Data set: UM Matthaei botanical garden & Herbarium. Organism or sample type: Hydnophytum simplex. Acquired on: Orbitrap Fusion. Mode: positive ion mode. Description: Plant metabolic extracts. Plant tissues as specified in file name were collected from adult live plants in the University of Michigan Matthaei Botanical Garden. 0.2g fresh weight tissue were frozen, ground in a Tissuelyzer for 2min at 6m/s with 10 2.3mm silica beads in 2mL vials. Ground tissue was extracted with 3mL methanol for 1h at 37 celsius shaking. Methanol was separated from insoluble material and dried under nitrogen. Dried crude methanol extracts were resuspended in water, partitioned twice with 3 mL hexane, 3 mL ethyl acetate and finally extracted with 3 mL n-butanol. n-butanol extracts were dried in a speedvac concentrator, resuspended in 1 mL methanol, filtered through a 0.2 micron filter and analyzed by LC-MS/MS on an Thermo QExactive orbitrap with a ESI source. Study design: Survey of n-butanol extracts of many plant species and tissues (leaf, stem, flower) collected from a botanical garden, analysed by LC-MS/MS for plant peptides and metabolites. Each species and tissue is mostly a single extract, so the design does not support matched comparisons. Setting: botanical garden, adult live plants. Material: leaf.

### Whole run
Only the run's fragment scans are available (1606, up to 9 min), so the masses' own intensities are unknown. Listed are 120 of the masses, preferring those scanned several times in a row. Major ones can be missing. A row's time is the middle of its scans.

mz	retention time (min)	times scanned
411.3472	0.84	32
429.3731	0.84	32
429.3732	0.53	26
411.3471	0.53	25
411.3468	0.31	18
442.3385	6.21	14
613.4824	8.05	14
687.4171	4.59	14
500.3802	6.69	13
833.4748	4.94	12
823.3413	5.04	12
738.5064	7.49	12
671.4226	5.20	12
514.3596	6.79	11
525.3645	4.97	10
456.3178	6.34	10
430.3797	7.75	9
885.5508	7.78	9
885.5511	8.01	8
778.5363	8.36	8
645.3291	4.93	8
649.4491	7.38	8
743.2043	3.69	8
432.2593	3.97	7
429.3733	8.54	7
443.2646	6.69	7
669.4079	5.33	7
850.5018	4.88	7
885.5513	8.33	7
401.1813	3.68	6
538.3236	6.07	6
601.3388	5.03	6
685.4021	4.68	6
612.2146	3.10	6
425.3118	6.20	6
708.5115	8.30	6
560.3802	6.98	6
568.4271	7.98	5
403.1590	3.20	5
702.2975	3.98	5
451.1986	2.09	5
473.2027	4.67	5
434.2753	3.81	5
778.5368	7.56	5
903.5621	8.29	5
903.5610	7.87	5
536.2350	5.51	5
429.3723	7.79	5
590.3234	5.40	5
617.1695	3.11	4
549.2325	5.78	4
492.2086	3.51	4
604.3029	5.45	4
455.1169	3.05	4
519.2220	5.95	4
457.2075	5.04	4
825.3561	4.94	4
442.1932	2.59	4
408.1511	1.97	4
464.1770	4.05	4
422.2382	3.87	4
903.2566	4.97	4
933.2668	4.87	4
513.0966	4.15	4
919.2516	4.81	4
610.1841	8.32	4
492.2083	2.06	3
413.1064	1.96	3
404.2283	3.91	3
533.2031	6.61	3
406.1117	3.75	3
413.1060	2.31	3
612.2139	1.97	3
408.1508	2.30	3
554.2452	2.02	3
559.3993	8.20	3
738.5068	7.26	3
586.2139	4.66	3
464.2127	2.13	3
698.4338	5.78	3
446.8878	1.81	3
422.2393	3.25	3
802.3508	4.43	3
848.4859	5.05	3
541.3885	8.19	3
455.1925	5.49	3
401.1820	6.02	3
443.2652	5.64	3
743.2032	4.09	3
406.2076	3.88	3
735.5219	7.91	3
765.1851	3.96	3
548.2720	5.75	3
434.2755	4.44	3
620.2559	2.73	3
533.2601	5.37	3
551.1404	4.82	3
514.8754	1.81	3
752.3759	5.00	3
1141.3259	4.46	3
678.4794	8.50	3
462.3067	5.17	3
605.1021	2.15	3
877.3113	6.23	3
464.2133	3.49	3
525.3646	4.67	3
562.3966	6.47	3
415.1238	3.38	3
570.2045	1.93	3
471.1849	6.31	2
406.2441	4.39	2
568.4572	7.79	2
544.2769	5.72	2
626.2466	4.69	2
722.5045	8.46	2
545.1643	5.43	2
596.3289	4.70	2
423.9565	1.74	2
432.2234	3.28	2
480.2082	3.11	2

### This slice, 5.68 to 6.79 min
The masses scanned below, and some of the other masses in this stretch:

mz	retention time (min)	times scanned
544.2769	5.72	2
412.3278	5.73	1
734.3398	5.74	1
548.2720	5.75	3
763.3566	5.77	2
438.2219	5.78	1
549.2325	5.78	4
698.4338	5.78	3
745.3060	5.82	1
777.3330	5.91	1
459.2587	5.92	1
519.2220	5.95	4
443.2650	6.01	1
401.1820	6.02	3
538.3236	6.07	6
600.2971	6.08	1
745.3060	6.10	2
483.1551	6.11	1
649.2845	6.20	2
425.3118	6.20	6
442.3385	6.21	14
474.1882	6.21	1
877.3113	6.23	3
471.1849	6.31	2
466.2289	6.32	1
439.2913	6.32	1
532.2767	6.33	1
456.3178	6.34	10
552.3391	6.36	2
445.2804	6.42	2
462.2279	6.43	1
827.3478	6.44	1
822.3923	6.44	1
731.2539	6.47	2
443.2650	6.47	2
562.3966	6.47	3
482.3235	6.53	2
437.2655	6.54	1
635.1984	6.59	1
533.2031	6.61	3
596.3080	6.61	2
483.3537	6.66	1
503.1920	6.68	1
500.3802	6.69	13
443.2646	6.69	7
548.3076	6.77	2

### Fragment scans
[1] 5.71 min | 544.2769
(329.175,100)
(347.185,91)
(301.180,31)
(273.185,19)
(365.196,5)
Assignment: Ion C26H42NO11+, likely [M+NH4]+ of C26H38O11; structure open.
Annotated peaks:
- m/z 273.185 C18H25O2+
- m/z 301.180 C19H25O3+
- m/z 347.185 C20H27O5+
- m/z 365.196 C20H29O6+

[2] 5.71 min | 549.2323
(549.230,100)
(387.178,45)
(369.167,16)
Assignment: Elutes with scan 1, and the two masses fit one molecule, C26H38O11, as [M+NH4]+ there and [M+Na]+ here. So this ion is probably C26H38NaO11+.
Annotated peaks:
- m/z 369.167 C20H26NaO5+
- m/z 387.178 C20H28NaO6+
- m/z 549.230 precursor

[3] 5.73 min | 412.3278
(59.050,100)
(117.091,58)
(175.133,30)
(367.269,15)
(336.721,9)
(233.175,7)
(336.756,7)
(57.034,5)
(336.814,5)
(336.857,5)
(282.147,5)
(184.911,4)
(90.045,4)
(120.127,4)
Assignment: Ion C20H46NO7+, likely [M+NH4]+ of C20H42O7; structure open.
Annotated peaks:
- m/z 57.034 C3H5O+
- m/z 59.050 C3H7O+
- m/z 117.091 C6H13O2+
- m/z 175.133 C9H19O3+
- m/z 367.269 C18H39O7+ (loss of C2H7N)
Chance of each structure for C20H42O7 [M+NH4]+:
- CCOC(C)COC(C)COC(C)COC(C)COC(C)COC(C)CO 0.24
- CCOCC(C)OCC(C)OCC(C)OCC(C)OCC(C)OCC(C)O 0.20
- none of these 0.56

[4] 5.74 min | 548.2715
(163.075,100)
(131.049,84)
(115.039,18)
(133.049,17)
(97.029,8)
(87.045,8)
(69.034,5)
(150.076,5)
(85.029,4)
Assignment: Ranked ion formulas (unconfirmed): C25H42NO12+, score 0.88. The first would be C25H38O12 as [M+NH4]+. Under C25H42NO12+: assigned product ions: 163.075 C10H11O2+, 150.076 C5H12NO4+, 133.049 C5H9O4+, 131.049 C9H7O+, 115.039 C5H7O3+, 97.029 C5H5O2+, 87.045 C4H7O2+, 69.034 C4H5O+. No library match.

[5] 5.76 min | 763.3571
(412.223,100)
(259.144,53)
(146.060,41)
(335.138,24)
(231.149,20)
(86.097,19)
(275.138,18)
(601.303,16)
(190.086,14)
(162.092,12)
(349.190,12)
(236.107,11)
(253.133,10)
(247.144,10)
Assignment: Precursor loses C6H10O5 to 601.303. Small ions: 86.097 C5H12N+. Often a marker: 86.097 (leucine or isoleucine immonium); isomers are possible. Formula: undetermined. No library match.

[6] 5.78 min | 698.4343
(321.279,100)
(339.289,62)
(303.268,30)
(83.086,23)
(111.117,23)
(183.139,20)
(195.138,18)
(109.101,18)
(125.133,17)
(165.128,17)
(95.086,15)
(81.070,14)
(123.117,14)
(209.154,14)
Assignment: Ranked ion formulas (unconfirmed): C33H64NO14+, score 0.62. The first would be C33H60O14 as [M+NH4]+. Under C33H64NO14+: assigned product ions: 339.289 C21H39O3+, 321.279 C21H37O2+, 303.268 C21H35O+, 209.154 C13H21O2+, 195.138 C12H19O2+, 183.139 C11H19O2+, 165.128 C11H17O+, 125.133 C9H17+, 123.117 C9H15+, 111.117 C8H15+, 109.101 C8H13+, 95.086 C7H11+, 83.086 C6H11+, 81.070 C6H9+. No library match.

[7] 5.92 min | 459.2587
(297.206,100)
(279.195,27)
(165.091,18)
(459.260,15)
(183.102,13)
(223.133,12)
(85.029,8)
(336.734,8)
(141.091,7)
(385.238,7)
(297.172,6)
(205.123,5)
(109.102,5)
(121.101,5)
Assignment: Precursor loses C6H10O5 to 297.206, C6H12O6 to 279.195. Ranked ion formulas (unconfirmed): C23H39O9+, score 0.53. Under C23H39O9+: assigned ions: 297.206 C17H29O4+, 279.195 C17H27O3+, 223.133 C13H19O3+, 205.123 C13H17O2+, 183.102 C10H15O3+, 165.091 C10H13O2+, 141.091 C8H13O2+, 121.101 C9H13+, 109.102 C8H13+, 85.029 C4H5O2+. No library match.

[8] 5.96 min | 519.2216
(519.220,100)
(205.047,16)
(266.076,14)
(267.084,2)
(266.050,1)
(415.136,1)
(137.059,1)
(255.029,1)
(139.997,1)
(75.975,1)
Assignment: Ion formula probably C25H36NaO10+. This scan alone may not settle the call.
Annotated peaks:
- m/z 205.047 C9H10NaO4+
- m/z 266.076 C11H15NaO6+•
- m/z 267.084 C11H16NaO6+
- m/z 415.136 C20H24NaO8+
- m/z 519.220 precursor

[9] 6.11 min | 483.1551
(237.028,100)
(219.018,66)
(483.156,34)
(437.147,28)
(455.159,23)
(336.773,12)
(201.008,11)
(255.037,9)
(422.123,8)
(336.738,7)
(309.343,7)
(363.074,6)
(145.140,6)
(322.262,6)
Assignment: Precursor loses CO to 455.159. Ranked ion formulas (unconfirmed): C19H33O10P2+, score 0.38; C24H29NaO7P+, score 0.27. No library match.

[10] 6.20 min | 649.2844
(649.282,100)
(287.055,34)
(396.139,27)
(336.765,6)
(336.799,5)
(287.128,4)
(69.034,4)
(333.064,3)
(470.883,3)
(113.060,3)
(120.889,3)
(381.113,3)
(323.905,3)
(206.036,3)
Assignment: Ion C31H46NaO13+, likely [M+Na]+ of C31H46O13; structure open. Another ion of the same compound would help confirm this.
Annotated peaks:
- m/z 69.034 C4H5O+
- m/z 113.060 C6H9O2+
- m/z 287.055 C15H11O6+
- m/z 287.128 C17H19O4+
- m/z 396.139 C17H25NaO9+•
- m/z 649.282 precursor

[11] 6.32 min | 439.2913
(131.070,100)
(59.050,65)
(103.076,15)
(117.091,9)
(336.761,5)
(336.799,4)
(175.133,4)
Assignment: Ion C21H43O9+, likely [M+H]+ of C21H42O9; structure open.
Annotated peaks:
- m/z 59.050 C3H7O+
- m/z 103.076 C5H11O2+
- m/z 117.091 C6H13O2+
- m/z 131.070 C6H11O3+
Chance of each structure for C21H42O9 [M+H]+:
- CC(O)COC(C)COC(C)COC(C)COC(C)COC(C)COC(C)C(=O)O (in silico) 0.17
- CC(O)COC(C)COC(C)COC(C)COC(C)COC(C)COCCC(=O)O 0.08
- none of these 0.75

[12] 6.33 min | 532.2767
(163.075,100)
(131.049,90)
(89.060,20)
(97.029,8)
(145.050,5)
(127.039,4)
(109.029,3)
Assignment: Ion formula probably C25H42NO11+. Another ion of the same compound would help confirm this.
Annotated peaks:
- m/z 89.060 C4H9O2+
- m/z 97.029 C5H5O2+
- m/z 131.049 C9H7O+
- m/z 145.050 C6H9O4+
- m/z 163.075 C10H11O2+

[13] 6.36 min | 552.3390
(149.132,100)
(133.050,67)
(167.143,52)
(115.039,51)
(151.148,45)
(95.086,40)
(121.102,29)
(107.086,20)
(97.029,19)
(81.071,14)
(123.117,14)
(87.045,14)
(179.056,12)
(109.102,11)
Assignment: Ion C26H50NO11+, likely [M+NH4]+ of C26H46O11; structure open.
Annotated peaks:
- m/z 81.071 C6H9+
- m/z 87.045 C4H7O2+
- m/z 95.086 C7H11+
- m/z 97.029 C5H5O2+
- m/z 107.086 C8H11+
- m/z 109.102 C8H13+
- m/z 115.039 C5H7O3+
- m/z 121.102 C9H13+
- m/z 123.117 C9H15+
- m/z 133.050 C5H9O4+
- m/z 149.132 C11H17+
- m/z 151.148 C11H19+
- m/z 167.143 C11H19O+
- m/z 179.056 C6H11O6+
Chance of each structure for C26H46O11 [M+NH4]+:
- CC1(O)CCCC2(C)CCC(C(C)(C)OC3OC(COC4OCC(O)(CO)C4O)C(O)C(O)C3O)CC12 0.15
- none of these 0.85

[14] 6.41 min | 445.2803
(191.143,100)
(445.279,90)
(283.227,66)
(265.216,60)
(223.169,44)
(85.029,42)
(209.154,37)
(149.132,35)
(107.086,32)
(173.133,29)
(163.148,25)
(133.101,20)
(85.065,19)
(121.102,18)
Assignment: Ion C23H41O8+, likely [M+H]+ of C23H40O8; structure open.
Annotated peaks:
- m/z 85.029 C4H5O2+
- m/z 85.065 C5H9O+
- m/z 107.086 C8H11+
- m/z 121.102 C9H13+
- m/z 133.101 C10H13+
- m/z 149.132 C11H17+
- m/z 163.148 C12H19+
- m/z 173.133 C13H17+
- m/z 191.143 C13H19O+
- m/z 209.154 C13H21O2+
- m/z 223.169 C14H23O2+
- m/z 265.216 C17H29O2+
- m/z 283.227 C17H31O3+
- m/z 445.279 precursor

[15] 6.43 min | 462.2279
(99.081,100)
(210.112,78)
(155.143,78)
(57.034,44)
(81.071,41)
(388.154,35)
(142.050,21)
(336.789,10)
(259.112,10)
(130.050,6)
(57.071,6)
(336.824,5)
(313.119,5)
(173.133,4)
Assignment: Ion formula probably C28H32NO5+.
Annotated peaks:
- m/z 57.034 C3H5O+
- m/z 57.071 C4H9+
- m/z 81.071 C6H9+
- m/z 99.081 C6H11O+
- m/z 130.050 C5H8NO3+
- m/z 142.050 C6H8NO3+
- m/z 155.143 C10H19O+
- m/z 210.112 C11H16NO3+
- m/z 259.112 C19H15O+
- m/z 388.154 C24H22NO4+ (loss of C4H10O)

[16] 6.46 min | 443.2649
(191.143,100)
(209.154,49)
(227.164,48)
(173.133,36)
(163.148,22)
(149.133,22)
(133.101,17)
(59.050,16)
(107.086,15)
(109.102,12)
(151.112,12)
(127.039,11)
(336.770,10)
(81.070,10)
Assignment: Ion formula probably C23H39O8+.
Annotated peaks:
- m/z 59.050 C3H7O+
- m/z 81.070 C6H9+
- m/z 107.086 C8H11+
- m/z 109.102 C8H13+
- m/z 127.039 C6H7O3+
- m/z 133.101 C10H13+
- m/z 149.133 C11H17+
- m/z 151.112 C10H15O+
- m/z 163.148 C12H19+
- m/z 173.133 C13H17+
- m/z 191.143 C13H19O+
- m/z 209.154 C13H21O2+
- m/z 227.164 C13H23O3+

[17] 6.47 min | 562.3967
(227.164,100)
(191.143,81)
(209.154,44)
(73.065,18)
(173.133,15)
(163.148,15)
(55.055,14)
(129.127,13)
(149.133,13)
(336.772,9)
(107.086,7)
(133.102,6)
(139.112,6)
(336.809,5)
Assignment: Ranked ion formulas (unconfirmed): C29H56NO9+, score 0.65. Under C29H56NO9+: assigned product ions: 227.164 C13H23O3+, 209.154 C13H21O2+, 191.143 C13H19O+, 173.133 C13H17+, 163.148 C12H19+, 149.133 C11H17+, 139.112 C9H15O+, 133.102 C10H13+, 129.127 C8H17O+, 107.086 C8H11+, 73.065 C4H9O+, 55.055 C4H7+. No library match.

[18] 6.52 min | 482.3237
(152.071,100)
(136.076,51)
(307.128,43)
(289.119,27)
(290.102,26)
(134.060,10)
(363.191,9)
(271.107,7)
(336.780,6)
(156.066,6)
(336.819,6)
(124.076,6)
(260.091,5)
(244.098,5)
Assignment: Ion formula probably C25H44N3O6+.
Annotated peaks:
- m/z 124.076 C7H10NO+
- m/z 134.060 C8H8NO+
- m/z 136.076 C8H10NO+
- m/z 152.071 C8H10NO2+
- m/z 156.066 C7H10NO3+
- m/z 244.098 C14H14NO3+
- m/z 260.091 C14H14NO4+

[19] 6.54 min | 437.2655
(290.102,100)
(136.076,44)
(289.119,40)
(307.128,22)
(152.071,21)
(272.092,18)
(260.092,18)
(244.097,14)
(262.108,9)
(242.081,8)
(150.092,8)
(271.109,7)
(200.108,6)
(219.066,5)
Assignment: Small ions: 152.071 C8H10NO2+, 150.092 C9H12NO+. Formula: undetermined. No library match.

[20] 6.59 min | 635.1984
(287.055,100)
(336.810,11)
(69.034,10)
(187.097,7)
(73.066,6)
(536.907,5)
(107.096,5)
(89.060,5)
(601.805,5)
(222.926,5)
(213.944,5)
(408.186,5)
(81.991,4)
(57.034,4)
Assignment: Ion formula probably C30H35O15+.
Annotated peaks:
- m/z 57.034 C3H5O+
- m/z 69.034 C4H5O+
- m/z 73.066 C4H9O+
- m/z 89.060 C4H9O2+
- m/z 187.097 C9H15O4+
- m/z 287.055 C15H11O6+

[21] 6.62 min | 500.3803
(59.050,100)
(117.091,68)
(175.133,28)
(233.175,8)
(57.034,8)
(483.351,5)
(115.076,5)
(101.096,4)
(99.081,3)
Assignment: [M+NH4]+ of C24H50O9, probably PPG (8), CC(O)COC(C)COC(C)COC(C)COC(C)COC(C)COC(C)COC(C)CO. Likely class: Organooxygen compounds.
Annotated peaks:
- m/z 57.034 C3H5O+
- m/z 59.050 C3H7O+
- m/z 115.076 C6H11O2+
- m/z 117.091 C6H13O2+
- m/z 175.133 C9H19O3+
- m/z 233.175 C12H25O4+
- m/z 483.351 C24H51O9+ (loss of NH3)
Chance of each structure for C24H50O9 [M+NH4]+:
- PPG (8), CC(O)COC(C)COC(C)COC(C)COC(C)COC(C)COC(C)COC(C)CO 0.72
- CC(O)COC(C)COC(C)COC(C)COCC(C)OCC(C)OCC(C)OCC(C)O 0.06
- none of these 0.22

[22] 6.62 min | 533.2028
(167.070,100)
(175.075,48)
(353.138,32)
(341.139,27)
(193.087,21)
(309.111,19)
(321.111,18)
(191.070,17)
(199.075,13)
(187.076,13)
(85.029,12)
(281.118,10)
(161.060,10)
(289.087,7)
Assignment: Tentatively COc1cc(C2Oc3c(OC)cc(C=CCO)cc3C2COC2OC(CO)C(O)C(O)C2O)cc(OC)c1O or a related isomer (C27H34O12, [M+H-H2O]+).
Annotated peaks:
- m/z 85.029 C4H5O2+
- m/z 161.060 C10H9O2+
- m/z 167.070 C9H11O3+
- m/z 175.075 C11H11O2+
- m/z 187.076 C12H11O2+
- m/z 191.070 C11H11O3+
- m/z 193.087 C11H13O3+
- m/z 199.075 C13H11O2+
- m/z 281.118 C18H17O3+
- m/z 289.087 C19H13O3+
- m/z 309.111 C19H17O4+
- m/z 321.111 C20H17O4+
- m/z 341.139 C20H21O5+
- m/z 353.138 C21H21O5+

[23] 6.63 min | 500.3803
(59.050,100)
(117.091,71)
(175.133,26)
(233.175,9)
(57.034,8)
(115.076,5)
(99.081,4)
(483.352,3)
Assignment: [M+NH4]+ of C24H50O9, probably PPG (8), CC(O)COC(C)COC(C)COC(C)COC(C)COC(C)COC(C)COC(C)CO. Likely class: Organooxygen compounds.
Annotated peaks:
- m/z 57.034 C3H5O+
- m/z 59.050 C3H7O+
- m/z 115.076 C6H11O2+
- m/z 117.091 C6H13O2+
- m/z 175.133 C9H19O3+
- m/z 233.175 C12H25O4+
Chance of each structure for C24H50O9 [M+NH4]+:
- PPG (8), CC(O)COC(C)COC(C)COC(C)COC(C)COC(C)COC(C)COC(C)CO 0.72
- CC(O)COC(C)COC(C)COC(C)COCC(C)OCC(C)OCC(C)OCC(C)O 0.06
- none of these 0.22

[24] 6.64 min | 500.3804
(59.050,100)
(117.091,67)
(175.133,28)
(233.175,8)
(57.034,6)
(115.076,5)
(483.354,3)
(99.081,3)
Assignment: [M+NH4]+ of C24H50O9, probably PPG (8), CC(O)COC(C)COC(C)COC(C)COC(C)COC(C)COC(C)COC(C)CO.
Annotated peaks:
- m/z 57.034 C3H5O+
- m/z 59.050 C3H7O+
- m/z 115.076 C6H11O2+
- m/z 117.091 C6H13O2+
- m/z 175.133 C9H19O3+
- m/z 233.175 C12H25O4+
Chance of each structure for C24H50O9 [M+NH4]+:
- PPG (8), CC(O)COC(C)COC(C)COC(C)COC(C)COC(C)COC(C)COC(C)CO 0.72
- CC(O)COC(C)COC(C)COC(C)COCC(C)OCC(C)OCC(C)OCC(C)O 0.06
- none of these 0.22

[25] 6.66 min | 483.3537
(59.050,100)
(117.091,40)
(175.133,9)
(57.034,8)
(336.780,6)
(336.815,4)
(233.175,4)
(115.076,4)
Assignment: Elutes with scan 21, and together they fit one molecule, C24H50O9, as [M+NH4]+ there and [M+H]+ here. PPG (8), C24H50O9, [M+H]+, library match (level 2). SMILES CC(COC(C)COC(C)COC(C)COC(C)COC(C)CO)OCC(C)OCC(C)O A positional isomer or stereoisomer could give the same spectrum.
Annotated peaks:
- m/z 57.034 C3H5O+
- m/z 59.050 C3H7O+
- m/z 115.076 C6H11O2+
- m/z 117.091 C6H13O2+
- m/z 175.133 C9H19O3+
- m/z 233.175 C12H25O4+

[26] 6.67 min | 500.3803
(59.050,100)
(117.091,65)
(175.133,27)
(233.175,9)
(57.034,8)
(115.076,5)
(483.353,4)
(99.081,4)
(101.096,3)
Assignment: [M+NH4]+ of C24H50O9, probably PPG (8), CC(O)COC(C)COC(C)COC(C)COC(C)COC(C)COC(C)COC(C)CO.
Annotated peaks:
- m/z 57.034 C3H5O+
- m/z 59.050 C3H7O+
- m/z 115.076 C6H11O2+
- m/z 117.091 C6H13O2+
- m/z 175.133 C9H19O3+
- m/z 233.175 C12H25O4+
Chance of each structure for C24H50O9 [M+NH4]+:
- PPG (8), CC(O)COC(C)COC(C)COC(C)COC(C)COC(C)COC(C)COC(C)CO 0.72
- CC(O)COC(C)COC(C)COC(C)COCC(C)OCC(C)OCC(C)OCC(C)O 0.06
- none of these 0.22

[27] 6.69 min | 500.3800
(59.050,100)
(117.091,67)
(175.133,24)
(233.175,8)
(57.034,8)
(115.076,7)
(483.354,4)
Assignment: [M+NH4]+ of C24H50O9, probably PPG (8), CC(O)COC(C)COC(C)COC(C)COC(C)COC(C)COC(C)COC(C)CO.
Annotated peaks:
- m/z 57.034 C3H5O+
- m/z 59.050 C3H7O+
- m/z 115.076 C6H11O2+
- m/z 117.091 C6H13O2+
- m/z 175.133 C9H19O3+
- m/z 233.175 C12H25O4+
Chance of each structure for C24H50O9 [M+NH4]+:
- PPG (8), CC(O)COC(C)COC(C)COC(C)COC(C)COC(C)COC(C)COC(C)CO 0.72
- CC(O)COC(C)COC(C)COC(C)COCC(C)OCC(C)OCC(C)OCC(C)O 0.06
- none of these 0.22

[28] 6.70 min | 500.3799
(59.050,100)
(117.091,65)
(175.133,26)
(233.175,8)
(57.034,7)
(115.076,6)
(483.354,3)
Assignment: [M+NH4]+ of C24H50O9, probably PPG (8), CC(O)COC(C)COC(C)COC(C)COC(C)COC(C)COC(C)COC(C)CO. Likely class: Organooxygen compounds.
Annotated peaks:
- m/z 57.034 C3H5O+
- m/z 59.050 C3H7O+
- m/z 115.076 C6H11O2+
- m/z 117.091 C6H13O2+
- m/z 175.133 C9H19O3+
- m/z 233.175 C12H25O4+
Chance of each structure for C24H50O9 [M+NH4]+:
- PPG (8), CC(O)COC(C)COC(C)COC(C)COC(C)COC(C)COC(C)COC(C)CO 0.72
- CC(O)COC(C)COC(C)COC(C)COCC(C)OCC(C)OCC(C)OCC(C)O 0.06
- none of these 0.22

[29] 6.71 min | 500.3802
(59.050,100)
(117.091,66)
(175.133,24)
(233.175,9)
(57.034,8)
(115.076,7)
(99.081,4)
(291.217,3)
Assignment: [M+NH4]+ of C24H50O9, probably PPG (8), CC(O)COC(C)COC(C)COC(C)COC(C)COC(C)COC(C)COC(C)CO. Likely class: Organooxygen compounds.
Annotated peaks:
- m/z 57.034 C3H5O+
- m/z 59.050 C3H7O+
- m/z 115.076 C6H11O2+
- m/z 117.091 C6H13O2+
- m/z 175.133 C9H19O3+
- m/z 233.175 C12H25O4+
Chance of each structure for C24H50O9 [M+NH4]+:
- PPG (8), CC(O)COC(C)COC(C)COC(C)COC(C)COC(C)COC(C)COC(C)CO 0.72
- CC(O)COC(C)COC(C)COC(C)COCC(C)OCC(C)OCC(C)OCC(C)O 0.06
- none of these 0.22

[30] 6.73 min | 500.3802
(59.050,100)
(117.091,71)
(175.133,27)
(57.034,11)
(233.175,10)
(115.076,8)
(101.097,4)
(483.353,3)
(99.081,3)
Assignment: [M+NH4]+ of C24H50O9, probably PPG (8), CC(O)COC(C)COC(C)COC(C)COC(C)COC(C)COC(C)COC(C)CO. Likely class: Organooxygen compounds.
Annotated peaks:
- m/z 57.034 C3H5O+
- m/z 59.050 C3H7O+
- m/z 115.076 C6H11O2+
- m/z 117.091 C6H13O2+
- m/z 175.133 C9H19O3+
- m/z 233.175 C12H25O4+
Chance of each structure for C24H50O9 [M+NH4]+:
- PPG (8), CC(O)COC(C)COC(C)COC(C)COC(C)COC(C)COC(C)COC(C)CO 0.72
- CC(O)COC(C)COC(C)COC(C)COCC(C)OCC(C)OCC(C)OCC(C)O 0.06
- none of these 0.22

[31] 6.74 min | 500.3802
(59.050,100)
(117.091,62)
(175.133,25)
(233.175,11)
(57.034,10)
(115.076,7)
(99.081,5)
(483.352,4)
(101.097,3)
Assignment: [M+NH4]+ of C24H50O9, probably PPG (8), CC(O)COC(C)COC(C)COC(C)COC(C)COC(C)COC(C)COC(C)CO.
Annotated peaks:
- m/z 57.034 C3H5O+
- m/z 59.050 C3H7O+
- m/z 99.081 C6H11O+
- m/z 115.076 C6H11O2+
- m/z 117.091 C6H13O2+
- m/z 175.133 C9H19O3+
- m/z 233.175 C12H25O4+
Chance of each structure for C24H50O9 [M+NH4]+:
- PPG (8), CC(O)COC(C)COC(C)COC(C)COC(C)COC(C)COC(C)COC(C)CO 0.72
- CC(O)COC(C)COC(C)COC(C)COCC(C)OCC(C)OCC(C)OCC(C)O 0.06
- none of these 0.22

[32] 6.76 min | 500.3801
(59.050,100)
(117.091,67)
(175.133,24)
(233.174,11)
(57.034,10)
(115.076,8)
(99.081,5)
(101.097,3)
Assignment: [M+NH4]+ of C24H50O9, probably PPG (8), CC(O)COC(C)COC(C)COC(C)COC(C)COC(C)COC(C)COC(C)CO.
Annotated peaks:
- m/z 57.034 C3H5O+
- m/z 59.050 C3H7O+
- m/z 99.081 C6H11O+
- m/z 115.076 C6H11O2+
- m/z 117.091 C6H13O2+
- m/z 175.133 C9H19O3+
- m/z 233.174 C12H25O4+
Chance of each structure for C24H50O9 [M+NH4]+:
- PPG (8), CC(O)COC(C)COC(C)COC(C)COC(C)COC(C)COC(C)COC(C)CO 0.72
- CC(O)COC(C)COC(C)COC(C)COCC(C)OCC(C)OCC(C)OCC(C)O 0.06
- none of these 0.22

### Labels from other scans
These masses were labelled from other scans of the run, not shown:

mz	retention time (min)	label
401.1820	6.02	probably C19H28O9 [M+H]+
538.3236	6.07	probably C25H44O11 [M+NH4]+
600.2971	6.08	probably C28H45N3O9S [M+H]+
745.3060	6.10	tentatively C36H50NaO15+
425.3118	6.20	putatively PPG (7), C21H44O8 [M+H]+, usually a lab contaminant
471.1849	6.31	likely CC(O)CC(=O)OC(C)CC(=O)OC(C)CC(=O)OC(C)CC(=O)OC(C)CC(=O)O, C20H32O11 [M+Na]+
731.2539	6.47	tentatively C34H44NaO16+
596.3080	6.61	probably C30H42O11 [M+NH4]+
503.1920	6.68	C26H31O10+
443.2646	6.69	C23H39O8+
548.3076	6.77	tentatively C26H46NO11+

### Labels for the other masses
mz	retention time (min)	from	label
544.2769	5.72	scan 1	probably C26H38O11 [M+NH4]+
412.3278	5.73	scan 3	probably C20H42O7 [M+NH4]+
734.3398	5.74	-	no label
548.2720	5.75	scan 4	no label
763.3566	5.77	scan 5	no label
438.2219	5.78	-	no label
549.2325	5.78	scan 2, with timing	probably [M+Na]+ of the molecule that gives 544.2769 (C26H38O11)
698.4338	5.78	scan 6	no label
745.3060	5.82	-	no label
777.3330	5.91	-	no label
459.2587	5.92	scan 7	no label
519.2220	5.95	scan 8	tentatively C25H36NaO10+
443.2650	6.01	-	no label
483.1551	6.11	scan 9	no label
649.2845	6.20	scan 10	probably C31H46O13 [M+Na]+
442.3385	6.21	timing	probably [M+NH4]+ of the molecule that gives 425.3118 (putatively PPG (7)), usually a lab contaminant
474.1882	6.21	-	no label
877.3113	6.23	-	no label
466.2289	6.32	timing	probably [M+NH4]+ of the molecule that gives 471.1849 (C20H32O11)
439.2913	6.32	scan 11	probably C21H42O9 [M+H]+
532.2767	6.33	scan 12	tentatively C25H42NO11+
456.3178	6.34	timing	probably [M+NH4]+ of the molecule that gives 439.2913 (C21H42O9)
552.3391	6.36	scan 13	probably C26H46O11 [M+NH4]+
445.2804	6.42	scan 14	probably C23H40O8 [M+H]+
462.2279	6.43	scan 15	tentatively C28H32NO5+
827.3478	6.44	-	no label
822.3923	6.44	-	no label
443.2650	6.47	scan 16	tentatively C23H39O8+
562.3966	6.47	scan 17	no label
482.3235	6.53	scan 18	tentatively C25H44N3O6+
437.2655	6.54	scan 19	no label
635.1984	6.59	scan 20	tentatively C30H35O15+
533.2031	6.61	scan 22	tentatively COc1cc(C2Oc3c(OC)cc(C=CCO)cc3C2COC2OC(CO)C(O)C(O)C2O)cc(OC)c1O or an isomer, C27H34O12 [M+H-H2O]+
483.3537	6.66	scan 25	putatively PPG (8), C24H50O9 [M+H]+, usually a lab contaminant
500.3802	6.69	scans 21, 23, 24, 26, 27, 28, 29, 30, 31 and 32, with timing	probably [M+NH4]+ of the molecule that gives 483.3537 (putatively PPG (8)), usually a lab contaminant

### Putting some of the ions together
- At 5.72 min, 2 masses probably come from one molecule, C26H38O11: 544.2769 [M+NH4]+ and 549.2325 [M+Na]+.
- At 6.20 min, 2 masses probably come from one molecule, putatively PPG (7) (C21H44O8), usually a lab contaminant: 425.3118 [M+H]+ and 442.3385 [M+NH4]+.
- At 6.31 min, 2 masses probably come from one molecule, likely CC(O)CC(=O)OC(C)CC(=O)OC(C)CC(=O)OC(C)CC(=O)OC(C)CC(=O)O (C20H32O11): 471.1849 [M+Na]+ and 466.2289 [M+NH4]+.
- At 6.32 min, 2 masses probably come from one molecule, C21H42O9: 439.2913 [M+H]+ and 456.3178 [M+NH4]+.
- At 6.66 min, 2 masses probably come from one molecule, putatively PPG (8) (C24H50O9), usually a lab contaminant: 483.3537 [M+H]+ and 500.3802 [M+NH4]+.